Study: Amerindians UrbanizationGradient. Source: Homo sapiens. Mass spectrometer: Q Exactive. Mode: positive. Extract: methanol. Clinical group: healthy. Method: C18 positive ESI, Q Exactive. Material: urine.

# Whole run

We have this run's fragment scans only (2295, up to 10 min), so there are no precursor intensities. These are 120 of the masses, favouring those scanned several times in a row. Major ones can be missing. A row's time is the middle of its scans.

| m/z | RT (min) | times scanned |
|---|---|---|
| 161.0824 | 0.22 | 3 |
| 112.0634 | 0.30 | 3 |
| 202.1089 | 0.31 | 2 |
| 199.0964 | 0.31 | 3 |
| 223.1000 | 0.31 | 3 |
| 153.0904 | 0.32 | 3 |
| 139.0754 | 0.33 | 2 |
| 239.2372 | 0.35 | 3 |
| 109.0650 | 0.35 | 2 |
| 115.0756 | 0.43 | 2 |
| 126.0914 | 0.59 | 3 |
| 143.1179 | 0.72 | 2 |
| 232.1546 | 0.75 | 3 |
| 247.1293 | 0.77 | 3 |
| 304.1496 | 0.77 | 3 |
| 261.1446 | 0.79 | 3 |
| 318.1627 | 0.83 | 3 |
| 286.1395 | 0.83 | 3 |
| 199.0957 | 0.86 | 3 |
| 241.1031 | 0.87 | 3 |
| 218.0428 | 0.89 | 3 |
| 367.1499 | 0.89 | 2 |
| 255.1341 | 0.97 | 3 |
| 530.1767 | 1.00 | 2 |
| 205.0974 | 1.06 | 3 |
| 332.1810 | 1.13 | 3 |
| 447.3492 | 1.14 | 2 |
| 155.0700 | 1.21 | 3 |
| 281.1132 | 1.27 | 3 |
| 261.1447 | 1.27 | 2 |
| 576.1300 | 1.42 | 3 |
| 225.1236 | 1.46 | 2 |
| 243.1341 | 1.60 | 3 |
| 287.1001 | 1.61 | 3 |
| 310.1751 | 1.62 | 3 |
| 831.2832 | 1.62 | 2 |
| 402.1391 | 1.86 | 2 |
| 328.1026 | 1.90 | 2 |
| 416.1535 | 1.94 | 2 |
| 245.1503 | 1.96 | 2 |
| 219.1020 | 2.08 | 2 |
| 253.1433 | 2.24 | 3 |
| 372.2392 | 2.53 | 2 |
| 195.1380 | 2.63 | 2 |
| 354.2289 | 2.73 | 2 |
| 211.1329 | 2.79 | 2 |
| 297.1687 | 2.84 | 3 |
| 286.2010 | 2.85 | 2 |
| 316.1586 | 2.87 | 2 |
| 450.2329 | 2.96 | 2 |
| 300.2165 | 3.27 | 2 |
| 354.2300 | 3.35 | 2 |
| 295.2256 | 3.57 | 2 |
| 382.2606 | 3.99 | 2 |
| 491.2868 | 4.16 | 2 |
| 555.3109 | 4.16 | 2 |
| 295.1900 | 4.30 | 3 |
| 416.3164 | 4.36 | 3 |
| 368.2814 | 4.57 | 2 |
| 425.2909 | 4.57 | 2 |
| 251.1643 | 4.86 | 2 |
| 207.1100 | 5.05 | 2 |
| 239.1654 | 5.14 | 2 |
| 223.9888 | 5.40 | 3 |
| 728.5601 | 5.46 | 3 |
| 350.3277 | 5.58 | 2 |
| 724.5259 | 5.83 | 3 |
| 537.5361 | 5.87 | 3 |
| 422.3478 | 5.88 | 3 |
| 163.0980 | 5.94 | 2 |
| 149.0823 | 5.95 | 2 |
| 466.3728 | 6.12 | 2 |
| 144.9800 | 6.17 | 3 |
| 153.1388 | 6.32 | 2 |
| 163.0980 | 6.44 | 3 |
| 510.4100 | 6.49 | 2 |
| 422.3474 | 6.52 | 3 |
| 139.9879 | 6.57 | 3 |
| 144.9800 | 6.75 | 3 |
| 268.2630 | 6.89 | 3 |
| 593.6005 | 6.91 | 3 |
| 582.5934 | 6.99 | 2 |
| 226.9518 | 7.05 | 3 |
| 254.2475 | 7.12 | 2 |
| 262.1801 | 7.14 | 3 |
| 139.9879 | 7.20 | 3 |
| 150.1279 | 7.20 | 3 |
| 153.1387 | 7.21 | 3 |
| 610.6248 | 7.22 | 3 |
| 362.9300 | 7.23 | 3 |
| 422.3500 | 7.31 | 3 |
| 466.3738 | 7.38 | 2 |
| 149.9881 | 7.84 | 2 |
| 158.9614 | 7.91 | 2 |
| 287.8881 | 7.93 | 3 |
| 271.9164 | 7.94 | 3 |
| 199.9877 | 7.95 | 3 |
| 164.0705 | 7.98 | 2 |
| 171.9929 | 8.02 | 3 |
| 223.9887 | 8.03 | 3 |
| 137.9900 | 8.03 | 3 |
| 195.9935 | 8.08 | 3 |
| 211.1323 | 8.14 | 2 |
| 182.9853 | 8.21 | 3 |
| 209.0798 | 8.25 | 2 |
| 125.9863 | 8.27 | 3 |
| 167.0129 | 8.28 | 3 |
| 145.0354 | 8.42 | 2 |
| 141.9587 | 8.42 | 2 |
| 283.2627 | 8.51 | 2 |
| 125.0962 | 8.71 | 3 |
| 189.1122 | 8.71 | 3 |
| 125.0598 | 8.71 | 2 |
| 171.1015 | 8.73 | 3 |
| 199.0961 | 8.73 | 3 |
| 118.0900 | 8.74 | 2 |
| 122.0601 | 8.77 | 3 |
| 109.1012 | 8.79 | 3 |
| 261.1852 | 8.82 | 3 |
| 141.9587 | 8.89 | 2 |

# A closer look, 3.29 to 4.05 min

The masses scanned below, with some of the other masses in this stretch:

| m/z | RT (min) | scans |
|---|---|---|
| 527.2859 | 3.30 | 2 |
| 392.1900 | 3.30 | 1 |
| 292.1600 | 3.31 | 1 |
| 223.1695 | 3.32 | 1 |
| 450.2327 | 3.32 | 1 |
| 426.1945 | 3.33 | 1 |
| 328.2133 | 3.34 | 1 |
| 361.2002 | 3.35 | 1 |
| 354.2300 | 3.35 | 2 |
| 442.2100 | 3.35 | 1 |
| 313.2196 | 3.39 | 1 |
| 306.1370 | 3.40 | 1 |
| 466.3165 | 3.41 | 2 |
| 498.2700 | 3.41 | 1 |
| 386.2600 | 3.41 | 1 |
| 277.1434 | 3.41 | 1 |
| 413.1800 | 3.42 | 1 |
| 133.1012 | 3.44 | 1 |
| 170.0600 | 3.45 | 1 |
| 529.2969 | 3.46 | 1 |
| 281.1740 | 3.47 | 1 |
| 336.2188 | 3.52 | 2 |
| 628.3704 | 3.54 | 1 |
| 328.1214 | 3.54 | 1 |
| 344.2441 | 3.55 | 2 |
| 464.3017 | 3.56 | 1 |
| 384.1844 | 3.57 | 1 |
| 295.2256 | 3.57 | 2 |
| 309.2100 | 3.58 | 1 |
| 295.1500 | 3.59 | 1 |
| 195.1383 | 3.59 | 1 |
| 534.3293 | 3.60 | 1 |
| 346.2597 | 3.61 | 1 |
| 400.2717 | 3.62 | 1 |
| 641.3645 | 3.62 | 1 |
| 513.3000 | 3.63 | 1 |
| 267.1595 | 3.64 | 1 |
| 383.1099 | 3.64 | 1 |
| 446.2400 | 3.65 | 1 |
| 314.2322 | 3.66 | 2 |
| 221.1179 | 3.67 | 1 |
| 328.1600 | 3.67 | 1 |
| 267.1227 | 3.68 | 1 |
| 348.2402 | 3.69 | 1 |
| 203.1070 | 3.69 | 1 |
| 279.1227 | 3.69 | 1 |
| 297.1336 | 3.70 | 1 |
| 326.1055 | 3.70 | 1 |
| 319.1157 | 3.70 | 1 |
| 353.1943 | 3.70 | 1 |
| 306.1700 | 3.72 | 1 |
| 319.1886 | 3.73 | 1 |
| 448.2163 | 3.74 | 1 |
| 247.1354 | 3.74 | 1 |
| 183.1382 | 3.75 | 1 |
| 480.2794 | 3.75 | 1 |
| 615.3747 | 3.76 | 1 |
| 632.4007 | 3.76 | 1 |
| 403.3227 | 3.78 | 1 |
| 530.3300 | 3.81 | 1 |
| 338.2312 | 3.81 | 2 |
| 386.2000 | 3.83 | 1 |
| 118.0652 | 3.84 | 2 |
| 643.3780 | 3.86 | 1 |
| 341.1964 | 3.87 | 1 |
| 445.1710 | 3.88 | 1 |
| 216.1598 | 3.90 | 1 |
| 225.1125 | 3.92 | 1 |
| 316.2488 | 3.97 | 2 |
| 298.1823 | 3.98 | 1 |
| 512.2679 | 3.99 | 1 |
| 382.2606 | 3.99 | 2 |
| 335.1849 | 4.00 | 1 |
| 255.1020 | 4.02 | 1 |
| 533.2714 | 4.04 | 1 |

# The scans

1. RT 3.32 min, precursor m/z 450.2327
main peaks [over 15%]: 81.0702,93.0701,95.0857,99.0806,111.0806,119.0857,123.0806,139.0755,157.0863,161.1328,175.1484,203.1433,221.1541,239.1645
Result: C20H36NO10+; most likely C20H32O10 as [M+NH4]+. No structure assigned. This scan alone may not settle the call. (p = 0.75).
Peaks: 239.1645 = C14H23O3+; 221.1541 = C14H21O2+; 203.1433 = C14H19O+; 175.1484 = C13H19+; 161.1328 = C12H17+; 157.0863 = C8H13O3+; 139.0755 = C8H11O2+; 123.0806 = C8H11O+; 119.0857 = C9H11+; 111.0806 = C7H11O+; 99.0806 = C6H11O+; 95.0857 = C7H11+; 93.0701 = C7H9+; 81.0702 = C6H9+

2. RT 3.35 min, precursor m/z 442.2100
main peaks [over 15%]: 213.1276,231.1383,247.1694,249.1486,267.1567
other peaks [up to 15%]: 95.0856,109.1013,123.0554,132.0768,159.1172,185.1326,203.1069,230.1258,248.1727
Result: C21H32NO9+; most likely C21H28O9 as [M+NH4]+. No structure assigned. (p = 0.95).
Peaks: 249.1486 = C15H21O3+; 247.1694 = C16H23O2+; 231.1383 = C15H19O2+; 213.1276 = C15H17O+; 203.1069 = C13H15O2+; 185.1326 = C14H17+; 159.1172 = C12H15+; 109.1013 = C8H13+; 95.0856 = C7H11+

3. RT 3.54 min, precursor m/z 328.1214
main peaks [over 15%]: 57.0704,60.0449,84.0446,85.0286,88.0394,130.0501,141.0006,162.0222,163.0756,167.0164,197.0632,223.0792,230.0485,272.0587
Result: C15H22NO5S+; most likely C15H21NO5S as [M+H]+. No structure assigned. (p = 0.98).
Peaks: 272.0587 = C11H14NO5S+; 230.0485 = C9H12NO4S+; 223.0792 = C12H15O2S+; 197.0632 = C10H13O2S+; 167.0164 = C8H7O2S+; 163.0756 = C10H11O2+; 162.0222 = C5H8NO3S+; 141.0006 = C6H5O2S+; 130.0501 = C5H8NO3+; 88.0394 = C3H6NO2+; 85.0286 = C4H5O2+; 84.0446 = C4H6NO+; 60.0449 = C2H6NO+; 57.0704 = C4H9+
Possible structures for C15H21NO5S [M+H]+ (probability): CC(=O)NC(CSc1cc(O)c(C(C)(C)C)cc1O)C(=O)O (in silico), p=0.09; CC(=O)NC(CSc1c(O)ccc(O)c1C(C)(C)C)C(=O)O (in silico), p=0.03; something else, p=0.88

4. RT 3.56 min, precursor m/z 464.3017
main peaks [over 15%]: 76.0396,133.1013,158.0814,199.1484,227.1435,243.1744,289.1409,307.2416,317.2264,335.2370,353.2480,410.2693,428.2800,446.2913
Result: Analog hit: glycocholic acid | CC(CCC(O)=NCC(=O)O)C1CCC2C3C(O)CC4CC(O)CCC4(C)C3CC(O)C12C | [M+H-H2O]+ | delta +15.9949 | +O. Ion formula C26H42NO6+. The scaffold is a hypothesis.
Peaks: 446.2913 = C26H40NO5+; 428.2800 = C26H38NO4+; 353.2480 = C24H33O2+; 335.2370 = C24H31O+; 243.1744 = C17H23O+; 227.1435 = C16H19O+; 199.1484 = C15H19+; 158.0814 = C7H12NO3+; 133.1013 = C10H13+; 76.0396 = C2H6NO2+

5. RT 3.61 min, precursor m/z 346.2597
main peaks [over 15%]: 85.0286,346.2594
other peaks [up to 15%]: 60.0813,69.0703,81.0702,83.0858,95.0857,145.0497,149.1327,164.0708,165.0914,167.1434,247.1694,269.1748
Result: acylcarnitine; CAR 11:0;O; C18H35NO5; [M+H]+. The places of the oxygens and of any double bond are not determined.
Peaks: 346.2594 = precursor; 269.1748 = C15H25O4+; 247.1694 = C16H23O2+; 167.1434 = C11H19O+; 165.0914 = C10H13O2+; 164.0708 = C9H10NO2+; 149.1327 = C11H17+; 145.0497 = C6H9O4+; 95.0857 = C7H11+; 85.0286 = C4H5O2+; 83.0858 = C6H11+; 81.0702 = C6H9+; 69.0703 = C5H9+; 60.0813 = C3H10N+

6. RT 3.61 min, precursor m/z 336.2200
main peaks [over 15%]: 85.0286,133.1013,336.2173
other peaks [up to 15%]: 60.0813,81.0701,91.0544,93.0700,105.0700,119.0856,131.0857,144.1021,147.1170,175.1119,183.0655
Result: C19H30NO4+; most likely C19H29NO4 as [M+H]+. No structure assigned. (p = 0.73).
Peaks: 336.2173 = precursor; 183.0655 = C9H11O4+; 175.1119 = C12H15O+; 147.1170 = C11H15+; 133.1013 = C10H13+; 131.0857 = C10H11+; 119.0856 = C9H11+; 105.0700 = C8H9+; 91.0544 = C7H7+; 85.0286 = C4H5O2+; 81.0701 = C6H9+; 60.0813 = C3H10N+

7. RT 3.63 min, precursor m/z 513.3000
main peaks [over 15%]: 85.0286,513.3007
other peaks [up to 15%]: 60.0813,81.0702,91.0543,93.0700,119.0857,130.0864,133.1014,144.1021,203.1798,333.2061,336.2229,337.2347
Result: Fragments with one fitting formula: 144.1021 C7H14NO2+, 133.1014 C10H13+, 130.0864 C6H12NO2+, 119.0857 C9H11+, 93.0700 C7H9+, 91.0543 C7H7+, 85.0286 C4H5O2+, 81.0702 C6H9+, 60.0813 C3H10N+. Commonly read as 85.0286 (the acylcarnitine marker), though other structures fit. Tentative formulas, best first: C26H45N2O6S+, score 0.35. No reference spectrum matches.

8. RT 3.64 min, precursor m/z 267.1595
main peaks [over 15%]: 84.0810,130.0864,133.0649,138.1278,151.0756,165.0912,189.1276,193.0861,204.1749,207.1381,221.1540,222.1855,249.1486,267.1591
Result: Neutral losses: H2O to 249.1486, CH2O2 to 221.1540, C2H4O2 to 207.1381. Fragments with one fitting formula: 138.1278 C9H16N+, 130.0864 C6H12NO2+, 84.0810 C5H10N+. Commonly read as 84.0810 (lysine or pipecolate immonium), though other structures fit. No confident formula. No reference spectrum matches.

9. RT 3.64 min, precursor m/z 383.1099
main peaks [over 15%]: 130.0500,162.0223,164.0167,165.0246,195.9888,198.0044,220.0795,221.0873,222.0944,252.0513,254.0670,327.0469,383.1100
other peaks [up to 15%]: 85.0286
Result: Neutral losses: C4H8 to 327.0469, C5H7NO3 to 254.0670. Fragments with one fitting formula: 130.0500 C5H8NO3+, 85.0286 C4H5O2+. Tentative formulas, best first: C17H23N2O4S2+, score 0.45. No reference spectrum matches.

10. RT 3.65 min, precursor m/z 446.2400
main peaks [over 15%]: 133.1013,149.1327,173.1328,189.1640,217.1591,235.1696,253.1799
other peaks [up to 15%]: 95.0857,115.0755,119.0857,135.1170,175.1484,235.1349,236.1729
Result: Ion formula probably C21H36NO9+. (p = 0.59).
Peaks: 253.1799 = C15H25O3+; 235.1696 = C15H23O2+; 235.1349 = C17H17N+•; 217.1591 = C15H21O+; 189.1640 = C14H21+; 175.1484 = C13H19+; 173.1328 = C13H17+; 149.1327 = C11H17+; 135.1170 = C10H15+; 133.1013 = C10H13+; 119.0857 = C9H11+; 115.0755 = C6H11O2+; 95.0857 = C7H11+

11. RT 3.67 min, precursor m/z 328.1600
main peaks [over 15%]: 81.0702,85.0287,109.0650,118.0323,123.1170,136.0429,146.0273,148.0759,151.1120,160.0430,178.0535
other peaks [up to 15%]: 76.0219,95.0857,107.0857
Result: Fragments with one fitting formula: 123.1170 C9H15+, 109.0650 C7H9O+, 107.0857 C8H11+, 95.0857 C7H11+, 85.0287 C4H5O2+, 81.0702 C6H9+. No confident formula. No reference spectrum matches.

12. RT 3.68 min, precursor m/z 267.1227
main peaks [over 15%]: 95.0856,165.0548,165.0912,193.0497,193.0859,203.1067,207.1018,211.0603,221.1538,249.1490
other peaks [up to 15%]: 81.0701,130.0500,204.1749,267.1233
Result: Neutral losses: C4H8 to 211.0603, C2H4O2 to 207.1018, CH2O2 + H2O to 203.1067. Fragments with one fitting formula: 130.0500 C5H8NO3+, 95.0856 C7H11+, 81.0701 C6H9+. No confident formula. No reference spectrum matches.

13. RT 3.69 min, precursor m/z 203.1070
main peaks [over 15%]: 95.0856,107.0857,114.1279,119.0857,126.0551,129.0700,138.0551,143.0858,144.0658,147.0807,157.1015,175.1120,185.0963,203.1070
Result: Ion formula C13H15O2+; adduct and structure open. (p = 0.99).
Peaks: 203.1070 = precursor; 185.0963 = C13H13O+; 175.1120 = C12H15O+; 157.1015 = C12H13+; 147.0807 = C10H11O+; 143.0858 = C11H11+; 129.0700 = C10H9+; 119.0857 = C9H11+; 107.0857 = C8H11+; 95.0856 = C7H11+

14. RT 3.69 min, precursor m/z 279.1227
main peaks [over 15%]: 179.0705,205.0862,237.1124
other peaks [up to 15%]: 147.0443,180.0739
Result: C15H19O5+; most likely C15H18O5 as [M+H]+. No structure assigned. This scan alone may not settle the call. (p = 0.78).
Peaks: 237.1124 = C13H17O4+; 205.0862 = C12H13O3+; 179.0705 = C10H11O3+

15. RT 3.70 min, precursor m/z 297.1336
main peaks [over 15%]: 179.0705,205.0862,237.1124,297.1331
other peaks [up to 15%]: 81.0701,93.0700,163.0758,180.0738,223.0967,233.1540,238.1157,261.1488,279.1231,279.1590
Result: C15H21O6+; most likely C15H20O6 as [M+H]+. No structure assigned. (p = 0.82).
Peaks: 297.1331 = precursor; 279.1231 = C15H19O5+; 237.1124 = C13H17O4+; 205.0862 = C12H13O3+; 179.0705 = C10H11O3+

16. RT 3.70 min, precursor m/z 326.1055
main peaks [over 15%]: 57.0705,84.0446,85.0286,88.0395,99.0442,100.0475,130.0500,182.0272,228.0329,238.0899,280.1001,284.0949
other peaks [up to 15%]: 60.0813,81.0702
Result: C15H20NO5S+; most likely C15H19NO5S as [M+H]+. No structure assigned. (p = 0.96).
Peaks: 284.0949 = C13H18NO4S+; 280.1001 = C14H18NO3S+; 238.0899 = C12H16NO2S+; 228.0329 = C9H10NO4S+; 182.0272 = C8H8NO2S+; 130.0500 = C5H8NO3+; 99.0442 = C5H7O2+; 88.0395 = C3H6NO2+; 85.0286 = C4H5O2+; 84.0446 = C4H6NO+; 81.0702 = C6H9+; 60.0813 = C3H10N+; 57.0705 = C4H9+

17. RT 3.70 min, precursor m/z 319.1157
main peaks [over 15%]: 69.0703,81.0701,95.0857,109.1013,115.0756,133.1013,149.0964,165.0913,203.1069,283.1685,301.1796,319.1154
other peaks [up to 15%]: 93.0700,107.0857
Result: Comes out with scan 15, and together they fit one molecule, C15H20O6, as [M+H]+ there and [M+Na]+ here. The ion is then C15H20NaO6+.
Peaks: 319.1154 = precursor; 203.1069 = C13H15O2+; 165.0913 = C10H13O2+; 149.0964 = C10H13O+; 133.1013 = C10H13+; 115.0756 = C6H11O2+; 109.1013 = C8H13+; 107.0857 = C8H11+; 95.0857 = C7H11+; 93.0700 = C7H9+; 81.0701 = C6H9+; 69.0703 = C5H9+

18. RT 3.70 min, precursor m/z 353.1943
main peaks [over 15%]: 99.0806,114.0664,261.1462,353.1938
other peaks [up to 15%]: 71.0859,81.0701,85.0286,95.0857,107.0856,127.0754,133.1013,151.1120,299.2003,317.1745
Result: Neutral losses: 2 H2O to 317.1745. Fragments with one fitting formula: 151.1120 C10H15O+, 133.1013 C10H13+, 127.0754 C7H11O2+, 114.0664 C4H8N3O+, 107.0856 C8H11+, 99.0806 C6H11O+, 95.0857 C7H11+, 85.0286 C4H5O2+, 81.0701 C6H9+, 71.0859 C5H11+. No confident formula. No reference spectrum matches.

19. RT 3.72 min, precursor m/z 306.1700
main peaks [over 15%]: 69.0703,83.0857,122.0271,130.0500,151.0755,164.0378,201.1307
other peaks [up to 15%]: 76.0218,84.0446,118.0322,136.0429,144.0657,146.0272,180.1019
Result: Fragments with one fitting formula: 144.0657 C6H10NO3+, 130.0500 C5H8NO3+, 84.0446 C4H6NO+, 83.0857 C6H11+, 69.0703 C5H9+. No confident formula. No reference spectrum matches.

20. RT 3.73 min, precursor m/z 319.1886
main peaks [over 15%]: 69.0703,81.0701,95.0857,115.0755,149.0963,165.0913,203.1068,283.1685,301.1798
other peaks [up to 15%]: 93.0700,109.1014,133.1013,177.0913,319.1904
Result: C19H27O4+; most likely C19H26O4 as [M+H]+. No structure assigned. (p = 0.82).
Peaks: 319.1904 = precursor; 301.1798 = C19H25O3+; 283.1685 = C19H23O2+; 203.1068 = C13H15O2+; 177.0913 = C11H13O2+; 165.0913 = C10H13O2+; 149.0963 = C10H13O+; 133.1013 = C10H13+; 115.0755 = C6H11O2+; 109.1014 = C8H13+; 95.0857 = C7H11+; 93.0700 = C7H9+; 81.0701 = C6H9+; 69.0703 = C5H9+
Possible structures for C19H26O4 [M+H]+ (probability): Cc1c(C)c2c(c(C)c1O)C=CC(C)(CCCC(C)C(=O)O)O2 (in silico), p=0.12; something else, p=0.88

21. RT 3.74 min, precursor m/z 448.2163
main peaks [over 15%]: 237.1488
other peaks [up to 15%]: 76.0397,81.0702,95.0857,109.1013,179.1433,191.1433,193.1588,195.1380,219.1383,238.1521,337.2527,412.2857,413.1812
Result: C20H34NO10+; most likely C20H30O10 as [M+NH4]+. No structure assigned. (p = 0.85).
Peaks: 413.1812 = C20H29O9+; 237.1488 = C14H21O3+; 219.1383 = C14H19O2+; 195.1380 = C12H19O2+; 191.1433 = C13H19O+; 179.1433 = C12H19O+

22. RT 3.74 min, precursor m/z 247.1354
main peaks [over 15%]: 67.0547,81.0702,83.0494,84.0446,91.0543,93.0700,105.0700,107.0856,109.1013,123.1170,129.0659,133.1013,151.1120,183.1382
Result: Fragments with one fitting formula: 123.1170 C9H15+, 109.1013 C8H13+, 83.0494 C5H7O+, 81.0702 C6H9+, 67.0547 C5H7+. No confident formula. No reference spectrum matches.

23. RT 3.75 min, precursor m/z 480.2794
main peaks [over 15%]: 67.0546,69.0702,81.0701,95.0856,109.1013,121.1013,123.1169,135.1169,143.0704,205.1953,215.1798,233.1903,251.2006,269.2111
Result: C22H42NO10+; most likely C22H38O10 as [M+NH4]+. No structure assigned. (p = 0.73).
Peaks: 269.2111 = C16H29O3+; 251.2006 = C16H27O2+; 233.1903 = C16H25O+; 215.1798 = C16H23+; 205.1953 = C15H25+; 143.0704 = C7H11O3+; 135.1169 = C10H15+; 123.1169 = C9H15+; 121.1013 = C9H13+; 109.1013 = C8H13+; 95.0856 = C7H11+; 81.0701 = C6H9+; 69.0702 = C5H9+; 67.0546 = C5H7+

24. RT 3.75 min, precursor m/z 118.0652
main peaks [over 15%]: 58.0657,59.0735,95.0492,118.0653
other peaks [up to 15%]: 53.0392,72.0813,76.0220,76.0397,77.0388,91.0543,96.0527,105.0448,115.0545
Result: Ion formula C8H8N+; adduct and structure open.

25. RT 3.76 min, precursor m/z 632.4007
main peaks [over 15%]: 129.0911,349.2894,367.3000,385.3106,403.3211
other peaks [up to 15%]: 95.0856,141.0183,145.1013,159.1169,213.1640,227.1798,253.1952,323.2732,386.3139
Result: C32H58NO11+; most likely C32H54O11 as [M+NH4]+. No structure assigned.

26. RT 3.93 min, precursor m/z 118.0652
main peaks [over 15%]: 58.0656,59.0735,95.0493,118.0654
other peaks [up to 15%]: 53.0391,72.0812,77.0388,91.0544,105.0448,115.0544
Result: Ion formula C8H8N+; adduct and structure open.

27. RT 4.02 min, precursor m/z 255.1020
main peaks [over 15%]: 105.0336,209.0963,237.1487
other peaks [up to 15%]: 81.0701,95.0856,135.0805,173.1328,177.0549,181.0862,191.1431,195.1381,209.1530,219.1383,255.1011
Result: [M+H]+ of C16H14O3; best candidate, uncertain: Ketoprofen, CC(C(=O)O)c1cccc(C(=O)c2ccccc2)c1. (p = 0.69).
Peaks: 255.1011 = precursor; 209.0963 = C15H13O+; 177.0549 = C10H9O3+; 135.0805 = C9H11O+; 105.0336 = C7H5O+; 81.0701 = C6H9+
Possible structures for C16H14O3 [M+H]+ (probability): Ketoprofen, CC(C(=O)O)c1cccc(C(=O)c2ccccc2)c1, p=0.69; something else, p=0.31

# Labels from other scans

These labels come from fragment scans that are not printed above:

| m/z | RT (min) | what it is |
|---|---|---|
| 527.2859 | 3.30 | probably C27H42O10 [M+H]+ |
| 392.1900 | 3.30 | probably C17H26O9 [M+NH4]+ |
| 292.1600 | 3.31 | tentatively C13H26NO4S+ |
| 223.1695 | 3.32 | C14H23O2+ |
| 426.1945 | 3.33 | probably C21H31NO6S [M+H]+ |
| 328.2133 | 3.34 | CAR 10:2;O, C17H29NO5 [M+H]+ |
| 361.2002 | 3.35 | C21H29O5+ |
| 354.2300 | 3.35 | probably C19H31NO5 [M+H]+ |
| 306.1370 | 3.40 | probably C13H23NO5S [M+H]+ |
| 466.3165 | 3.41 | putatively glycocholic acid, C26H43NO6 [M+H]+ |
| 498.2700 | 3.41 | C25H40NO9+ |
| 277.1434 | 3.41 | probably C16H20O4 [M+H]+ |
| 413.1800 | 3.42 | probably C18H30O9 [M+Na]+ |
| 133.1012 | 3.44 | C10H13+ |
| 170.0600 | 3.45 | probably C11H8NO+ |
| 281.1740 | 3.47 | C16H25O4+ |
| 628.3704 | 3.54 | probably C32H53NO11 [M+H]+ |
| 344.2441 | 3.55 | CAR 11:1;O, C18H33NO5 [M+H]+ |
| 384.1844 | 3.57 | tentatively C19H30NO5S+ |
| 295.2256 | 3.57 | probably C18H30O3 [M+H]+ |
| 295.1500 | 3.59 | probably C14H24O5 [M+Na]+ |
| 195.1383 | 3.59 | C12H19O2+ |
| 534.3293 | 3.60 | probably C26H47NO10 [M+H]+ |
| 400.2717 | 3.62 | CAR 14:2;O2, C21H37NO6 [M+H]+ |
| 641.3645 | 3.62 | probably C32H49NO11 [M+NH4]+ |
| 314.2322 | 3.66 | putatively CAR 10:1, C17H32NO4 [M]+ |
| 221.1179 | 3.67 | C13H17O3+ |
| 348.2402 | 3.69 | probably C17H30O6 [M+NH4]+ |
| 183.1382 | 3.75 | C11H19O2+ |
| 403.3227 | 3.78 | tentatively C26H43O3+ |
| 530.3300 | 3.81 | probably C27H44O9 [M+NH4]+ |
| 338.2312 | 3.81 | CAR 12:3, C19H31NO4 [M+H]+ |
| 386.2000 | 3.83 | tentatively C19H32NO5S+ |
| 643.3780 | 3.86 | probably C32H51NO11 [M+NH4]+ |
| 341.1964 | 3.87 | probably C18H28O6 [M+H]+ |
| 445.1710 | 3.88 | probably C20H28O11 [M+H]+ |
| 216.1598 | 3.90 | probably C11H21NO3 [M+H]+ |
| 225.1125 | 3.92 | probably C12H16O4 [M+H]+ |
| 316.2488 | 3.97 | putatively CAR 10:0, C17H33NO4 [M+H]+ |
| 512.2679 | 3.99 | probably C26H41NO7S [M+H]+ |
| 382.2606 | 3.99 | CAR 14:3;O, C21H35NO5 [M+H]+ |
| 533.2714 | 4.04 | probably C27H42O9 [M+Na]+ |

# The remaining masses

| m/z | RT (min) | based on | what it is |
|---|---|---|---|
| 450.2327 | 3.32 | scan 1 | probably C20H32O10 [M+NH4]+ |
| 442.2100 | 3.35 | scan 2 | probably C21H28O9 [M+NH4]+ |
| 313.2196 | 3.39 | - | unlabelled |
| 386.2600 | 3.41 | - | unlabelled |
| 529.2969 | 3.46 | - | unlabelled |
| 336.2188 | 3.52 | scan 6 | probably C19H29NO4 [M+H]+ |
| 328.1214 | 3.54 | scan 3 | probably C15H21NO5S [M+H]+ |
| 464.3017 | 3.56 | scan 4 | C26H42NO6+ |
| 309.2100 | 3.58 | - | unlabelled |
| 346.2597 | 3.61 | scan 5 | CAR 11:0;O, C18H35NO5 [M+H]+ |
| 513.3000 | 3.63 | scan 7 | unlabelled |
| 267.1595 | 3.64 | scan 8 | unlabelled |
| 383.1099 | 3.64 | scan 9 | unlabelled |
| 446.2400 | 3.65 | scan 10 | tentatively C21H36NO9+ |
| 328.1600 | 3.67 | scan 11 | unlabelled |
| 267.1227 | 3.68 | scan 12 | unlabelled |
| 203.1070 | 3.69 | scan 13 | C13H15O2+ |
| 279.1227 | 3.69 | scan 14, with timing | probably [M+H-H2O]+ of the molecule that gives 297.1336 (C15H20O6) |
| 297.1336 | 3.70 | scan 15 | probably C15H20O6 [M+H]+ |
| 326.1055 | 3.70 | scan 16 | probably C15H19NO5S [M+H]+ |
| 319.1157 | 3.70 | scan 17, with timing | probably [M+Na]+ of the molecule that gives 297.1336 (C15H20O6) |
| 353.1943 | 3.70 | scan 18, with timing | probably [M+Na]+ of the molecule that gives 348.2402 (C17H30O6) |
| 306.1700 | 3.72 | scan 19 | unlabelled |
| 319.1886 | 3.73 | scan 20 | probably C19H26O4 [M+H]+ |
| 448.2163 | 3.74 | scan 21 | probably C20H30O10 [M+NH4]+ |
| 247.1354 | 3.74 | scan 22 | unlabelled |
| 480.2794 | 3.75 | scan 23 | probably C22H38O10 [M+NH4]+ |
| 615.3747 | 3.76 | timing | probably [M+H]+ of the molecule that gives 632.4007 (C32H54O11) |
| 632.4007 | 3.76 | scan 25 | probably C32H54O11 [M+NH4]+ |
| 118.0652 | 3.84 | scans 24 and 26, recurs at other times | probably C8H8N+ (perhaps background, or a peak's tail) |
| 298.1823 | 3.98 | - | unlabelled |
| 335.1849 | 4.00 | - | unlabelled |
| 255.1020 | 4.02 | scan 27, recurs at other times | tentatively Ketoprofen, C16H14O3 [M+H]+ (perhaps background, or a peak's tail) |

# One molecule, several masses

- At 3.69 min, 2 masses probably come from one molecule, C17H30O6: 348.2402 [M+NH4]+ and 353.1943 [M+Na]+.
- At 3.70 min, 3 masses probably come from one molecule, C15H20O6: 297.1336 [M+H]+, 319.1157 [M+Na]+ and 279.1227 [M+H-H2O]+.
- At 3.76 min, 2 masses probably come from one molecule, C32H54O11: 632.4007 [M+NH4]+ and 615.3747 [M+H]+.